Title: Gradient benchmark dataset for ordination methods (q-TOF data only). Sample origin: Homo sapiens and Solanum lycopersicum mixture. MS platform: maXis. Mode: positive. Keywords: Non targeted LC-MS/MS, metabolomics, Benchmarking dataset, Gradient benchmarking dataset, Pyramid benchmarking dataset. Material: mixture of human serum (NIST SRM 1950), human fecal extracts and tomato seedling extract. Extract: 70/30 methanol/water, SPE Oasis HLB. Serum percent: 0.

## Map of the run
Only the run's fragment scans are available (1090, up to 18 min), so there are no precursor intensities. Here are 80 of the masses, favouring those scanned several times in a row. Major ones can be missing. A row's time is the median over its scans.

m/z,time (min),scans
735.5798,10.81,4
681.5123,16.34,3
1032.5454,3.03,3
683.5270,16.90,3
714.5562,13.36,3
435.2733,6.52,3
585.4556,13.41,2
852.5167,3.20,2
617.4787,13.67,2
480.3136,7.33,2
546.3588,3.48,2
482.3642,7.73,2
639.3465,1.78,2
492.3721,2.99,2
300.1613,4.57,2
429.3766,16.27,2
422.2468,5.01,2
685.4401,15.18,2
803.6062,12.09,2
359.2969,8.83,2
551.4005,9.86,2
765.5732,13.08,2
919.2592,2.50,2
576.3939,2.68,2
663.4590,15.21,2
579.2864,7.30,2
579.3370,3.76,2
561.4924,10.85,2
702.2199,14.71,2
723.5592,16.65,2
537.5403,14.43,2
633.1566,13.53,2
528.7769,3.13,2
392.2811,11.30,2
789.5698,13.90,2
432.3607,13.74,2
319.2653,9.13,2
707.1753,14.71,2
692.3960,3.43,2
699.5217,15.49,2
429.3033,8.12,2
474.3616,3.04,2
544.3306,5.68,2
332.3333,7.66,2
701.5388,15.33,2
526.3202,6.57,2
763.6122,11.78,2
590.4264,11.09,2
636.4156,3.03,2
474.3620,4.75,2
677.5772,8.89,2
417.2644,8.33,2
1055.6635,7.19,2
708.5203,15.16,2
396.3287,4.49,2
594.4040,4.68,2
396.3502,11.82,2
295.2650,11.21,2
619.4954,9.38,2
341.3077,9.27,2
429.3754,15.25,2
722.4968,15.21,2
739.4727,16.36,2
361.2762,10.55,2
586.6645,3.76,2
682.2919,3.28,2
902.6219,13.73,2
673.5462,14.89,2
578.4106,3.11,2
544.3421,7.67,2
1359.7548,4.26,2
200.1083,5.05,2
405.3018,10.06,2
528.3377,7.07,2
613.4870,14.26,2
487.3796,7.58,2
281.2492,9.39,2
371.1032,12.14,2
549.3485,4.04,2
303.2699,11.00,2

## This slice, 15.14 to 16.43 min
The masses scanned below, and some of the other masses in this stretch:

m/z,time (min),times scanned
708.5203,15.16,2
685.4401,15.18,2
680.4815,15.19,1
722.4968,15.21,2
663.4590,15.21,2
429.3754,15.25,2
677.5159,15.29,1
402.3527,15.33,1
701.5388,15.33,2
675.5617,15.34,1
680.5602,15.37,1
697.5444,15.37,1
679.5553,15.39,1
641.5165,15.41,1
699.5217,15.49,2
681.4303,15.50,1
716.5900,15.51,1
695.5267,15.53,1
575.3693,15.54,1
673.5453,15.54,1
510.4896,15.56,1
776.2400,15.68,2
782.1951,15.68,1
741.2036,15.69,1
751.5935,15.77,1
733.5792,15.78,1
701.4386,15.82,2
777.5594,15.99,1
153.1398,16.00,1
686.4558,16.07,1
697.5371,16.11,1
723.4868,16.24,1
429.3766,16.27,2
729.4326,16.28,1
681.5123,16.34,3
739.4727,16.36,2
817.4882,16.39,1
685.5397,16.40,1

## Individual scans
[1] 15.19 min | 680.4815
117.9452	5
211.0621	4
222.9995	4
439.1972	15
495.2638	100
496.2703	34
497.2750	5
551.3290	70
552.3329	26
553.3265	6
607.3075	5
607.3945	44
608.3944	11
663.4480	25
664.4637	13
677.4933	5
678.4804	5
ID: Likely Tris(2,4-di-tert-butylphenyl)phosphate, CC(C)(C)c1ccc(OP(=O)(Oc2ccc(C(C)(C)C)cc2C(C)(C)C)Oc2ccc(C(C)(C)C)cc2C(C)(C)C)c(C(C)(C)C)c1 (C42H63O4P, [M+NH4]+). Confidence 0.80.
Structure candidates for C42H63O4P [M+NH4]+, most likely first: Tris(2,4-di-tert-butylphenyl)phosphate, CC(C)(C)c1ccc(OP(=O)(Oc2ccc(C(C)(C)C)cc2C(C)(C)C)Oc2ccc(C(C)(C)C)cc2C(C)(C)C)c(C(C)(C)C)c1 0.80; none of these 0.20
Assigned peaks: m/z 551.3290 C34H48O4P+; m/z 495.2638 C30H40O4P+

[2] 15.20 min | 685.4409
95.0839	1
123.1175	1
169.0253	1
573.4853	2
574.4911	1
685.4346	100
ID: The ion is C42H63NaO4P+. Another ion of the same compound would help confirm this.

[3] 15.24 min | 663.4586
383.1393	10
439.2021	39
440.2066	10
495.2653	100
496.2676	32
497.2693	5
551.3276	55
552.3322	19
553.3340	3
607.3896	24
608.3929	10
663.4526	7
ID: Putatively Tris(2,4-di-tert-butylphenyl)phosphate (C42H63O4P, [M+H]+): CC(C)(C)c1ccc(OP(=O)(Oc2ccc(C(C)(C)C)cc2C(C)(C)C)Oc2ccc(C(C)(C)C)cc2C(C)(C)C)c(C(C)(C)C)c1 No standard was run, so an isomer is possible.
Assigned peaks: m/z 663.4526 precursor; m/z 607.3896 C38H56O4P+ loss of C4H8; m/z 551.3276 C34H48O4P+; m/z 495.2653 C30H40O4P+; m/z 439.2021 C26H32O4P+; m/z 383.1393 C22H24O4P+

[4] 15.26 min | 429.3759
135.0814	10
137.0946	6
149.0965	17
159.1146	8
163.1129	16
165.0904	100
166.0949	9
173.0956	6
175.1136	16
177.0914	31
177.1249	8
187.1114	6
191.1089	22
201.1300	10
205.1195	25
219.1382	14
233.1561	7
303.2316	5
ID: The ion is C29H49O2+. This scan alone may not settle the call. Confidence 0.95.
Assigned peaks: m/z 303.2316 C20H31O2+; m/z 219.1382 C14H19O2+; m/z 187.1114 C13H15O+; m/z 177.0914 C11H13O2+; m/z 173.0956 C12H13O+; m/z 165.0904 C10H13O2+; m/z 149.0965 C10H13O+

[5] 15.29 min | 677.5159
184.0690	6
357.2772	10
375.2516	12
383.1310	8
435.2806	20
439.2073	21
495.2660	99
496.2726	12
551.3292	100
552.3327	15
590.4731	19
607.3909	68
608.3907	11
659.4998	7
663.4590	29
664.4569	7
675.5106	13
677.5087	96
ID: Best ion formula, uncertain: C37H70N2NaO7+. Another ion of the same compound would help confirm this. Much of the strong signal is not assigned to this ion.

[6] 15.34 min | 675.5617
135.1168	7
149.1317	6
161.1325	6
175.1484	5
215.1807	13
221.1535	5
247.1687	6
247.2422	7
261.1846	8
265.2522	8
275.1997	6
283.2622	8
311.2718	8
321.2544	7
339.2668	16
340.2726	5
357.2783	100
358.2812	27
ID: The ion is C42H75O6+. Confidence 0.90.
Assigned peaks: m/z 357.2783 C24H37O2+; m/z 339.2668 C24H35O+; m/z 311.2718 C23H35+; m/z 283.2622 C18H35O2+; m/z 275.1997 C18H27O2+; m/z 265.2522 C18H33O+; m/z 261.1846 C17H25O2+; m/z 247.2422 C18H31+; m/z 247.1687 C16H23O2+; m/z 221.1535 C14H21O2+; m/z 175.1484 C13H19+; m/z 161.1325 C12H17+; m/z 149.1317 C11H17+; m/z 135.1168 C10H15+

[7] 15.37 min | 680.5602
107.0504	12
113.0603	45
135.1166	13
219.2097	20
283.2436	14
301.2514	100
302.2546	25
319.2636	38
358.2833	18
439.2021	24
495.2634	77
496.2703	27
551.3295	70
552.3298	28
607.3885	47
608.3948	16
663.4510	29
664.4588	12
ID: Small ions: 135.1166 C10H15+.

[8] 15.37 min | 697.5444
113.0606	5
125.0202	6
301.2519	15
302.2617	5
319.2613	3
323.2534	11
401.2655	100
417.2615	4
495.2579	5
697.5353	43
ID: Ion C42H74NaO6+, likely [M+Na]+ of C42H74O6; structure open. Another ion of the same compound would help confirm this. Confidence 0.78.
Assigned peaks: m/z 401.2655 C23H38NaO4+; m/z 301.2519 C21H33O+; m/z 125.0202 C4H6NaO3+

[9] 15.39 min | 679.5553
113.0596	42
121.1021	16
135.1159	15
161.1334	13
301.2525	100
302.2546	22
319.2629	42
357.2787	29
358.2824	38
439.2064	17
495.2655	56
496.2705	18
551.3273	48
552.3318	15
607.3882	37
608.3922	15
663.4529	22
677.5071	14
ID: Small ions: 135.1159 C10H15+, 113.0596 C6H9O2+.

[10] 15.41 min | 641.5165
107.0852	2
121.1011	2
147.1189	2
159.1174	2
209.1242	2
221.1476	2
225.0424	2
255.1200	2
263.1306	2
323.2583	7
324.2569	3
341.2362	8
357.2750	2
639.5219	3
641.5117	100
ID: Small ions: 121.1011 C9H13+, 107.0852 C8H11+.

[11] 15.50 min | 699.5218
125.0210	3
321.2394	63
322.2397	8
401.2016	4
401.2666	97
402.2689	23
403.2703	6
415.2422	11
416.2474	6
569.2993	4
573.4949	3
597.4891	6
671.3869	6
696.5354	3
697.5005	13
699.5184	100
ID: Best ion formula, uncertain: C41H72NaO7+. This scan alone may not settle the call. Confidence 0.77.
Assigned peaks: m/z 699.5184 precursor; m/z 597.4891 C39H65O4+; m/z 321.2394 C18H34NaO3+

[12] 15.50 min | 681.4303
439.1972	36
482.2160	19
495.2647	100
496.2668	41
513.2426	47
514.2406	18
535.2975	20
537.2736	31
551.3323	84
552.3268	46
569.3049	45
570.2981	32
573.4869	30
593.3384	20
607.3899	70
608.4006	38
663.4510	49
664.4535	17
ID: No annotation.

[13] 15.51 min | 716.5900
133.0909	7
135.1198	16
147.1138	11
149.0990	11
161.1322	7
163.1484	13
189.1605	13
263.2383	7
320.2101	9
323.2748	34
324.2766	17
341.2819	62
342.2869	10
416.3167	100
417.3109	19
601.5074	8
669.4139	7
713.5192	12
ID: Ion C44H78NO6+, likely [M+H]+ of C44H77NO6; structure open. This scan alone may not settle the call. Confidence 0.78.
Structure candidates for C44H77NO6 [M+H]+, most likely first: CCCCCCC(O)CCCCCCCCCCC(=O)OC1CCC2(C)C(CCC3C2CCC2(C)C(C(C)CCC(=O)NCC(=O)O)CCC32)C1 (in silico) 0.12; none of these 0.88
Assigned peaks: m/z 416.3167 C26H42NO3+; m/z 341.2819 C24H37O+; m/z 163.1484 C12H19+; m/z 161.1322 C12H17+

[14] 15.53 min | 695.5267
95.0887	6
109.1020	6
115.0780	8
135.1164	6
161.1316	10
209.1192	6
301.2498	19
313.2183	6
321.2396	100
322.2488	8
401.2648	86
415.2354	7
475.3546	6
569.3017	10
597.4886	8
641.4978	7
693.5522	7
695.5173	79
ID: Best ion formula, uncertain: C42H72NaO6+. Confidence 0.58.
Assigned peaks: m/z 695.5173 precursor; m/z 597.4886 C39H65O4+ loss of C3H7NaO2; m/z 475.3546 C31H48NaO2+; m/z 401.2648 C23H38NaO4+; m/z 321.2396 C18H34NaO3+; m/z 301.2498 C19H34NaO+; m/z 161.1316 C12H17+; m/z 135.1164 C10H15+

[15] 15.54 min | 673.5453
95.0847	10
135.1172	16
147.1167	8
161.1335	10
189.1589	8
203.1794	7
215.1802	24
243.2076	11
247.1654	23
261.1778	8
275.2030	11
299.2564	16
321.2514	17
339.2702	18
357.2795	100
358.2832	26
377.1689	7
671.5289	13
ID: The ion is C42H73O6+. This scan alone may not settle the call.

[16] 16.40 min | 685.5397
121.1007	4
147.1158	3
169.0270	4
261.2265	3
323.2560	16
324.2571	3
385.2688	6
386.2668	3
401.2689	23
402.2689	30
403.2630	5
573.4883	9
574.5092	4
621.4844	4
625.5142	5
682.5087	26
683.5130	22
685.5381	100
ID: Precursor loses C2H4O2 to 625.5142. Small ions: 121.1007 C9H13+.

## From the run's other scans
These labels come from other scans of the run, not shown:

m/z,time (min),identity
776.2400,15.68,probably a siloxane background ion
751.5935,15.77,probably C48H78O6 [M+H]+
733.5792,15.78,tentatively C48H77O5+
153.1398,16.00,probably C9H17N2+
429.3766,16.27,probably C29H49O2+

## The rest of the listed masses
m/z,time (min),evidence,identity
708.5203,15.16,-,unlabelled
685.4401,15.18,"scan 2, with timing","probably [M+Na]+ of the molecule that gives 663.4590 (putatively Tris(2,4-di-tert-butylphenyl)phosphate), usually a lab contaminant"
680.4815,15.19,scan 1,"likely Tris(2,4-di-tert-butylphenyl)phosphate, C42H63O4P [M+NH4]+, usually a lab contaminant"
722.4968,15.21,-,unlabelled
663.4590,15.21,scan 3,"putatively Tris(2,4-di-tert-butylphenyl)phosphate, C42H63O4P [M+H]+, usually a lab contaminant"
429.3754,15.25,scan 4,probably C29H49O2+
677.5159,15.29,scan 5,tentatively C37H70N2NaO7+ (the spectrum may be mixed)
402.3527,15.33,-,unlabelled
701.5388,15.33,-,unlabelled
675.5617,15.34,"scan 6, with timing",probably [M+H]+ of the molecule that gives 697.5444 (C42H74O6)
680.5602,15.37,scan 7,unlabelled
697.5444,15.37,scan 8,probably C42H74O6 [M+Na]+
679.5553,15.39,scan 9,unlabelled
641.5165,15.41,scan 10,unlabelled
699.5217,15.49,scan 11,tentatively C41H72NaO7+
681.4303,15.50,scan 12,unlabelled
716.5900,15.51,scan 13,probably C44H77NO6 [M+H]+
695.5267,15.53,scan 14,tentatively C42H72NaO6+
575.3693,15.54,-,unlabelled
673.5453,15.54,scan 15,probably C42H73O6+
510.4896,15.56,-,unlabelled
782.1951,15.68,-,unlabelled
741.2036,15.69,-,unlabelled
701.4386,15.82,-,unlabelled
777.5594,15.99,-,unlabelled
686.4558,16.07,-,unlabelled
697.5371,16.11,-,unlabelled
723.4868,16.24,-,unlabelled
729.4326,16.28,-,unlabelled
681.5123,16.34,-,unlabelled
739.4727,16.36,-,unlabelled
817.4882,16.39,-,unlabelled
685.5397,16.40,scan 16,unlabelled

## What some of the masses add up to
- At 15.21 min, 2 masses probably come from one molecule, putatively Tris(2,4-di-tert-butylphenyl)phosphate (C42H63O4P), usually a lab contaminant: 663.4590 [M+H]+ and 685.4401 [M+Na]+.
- At 15.37 min, 2 masses probably come from one molecule, C42H74O6: 697.5444 [M+Na]+ and 675.5617 [M+H]+.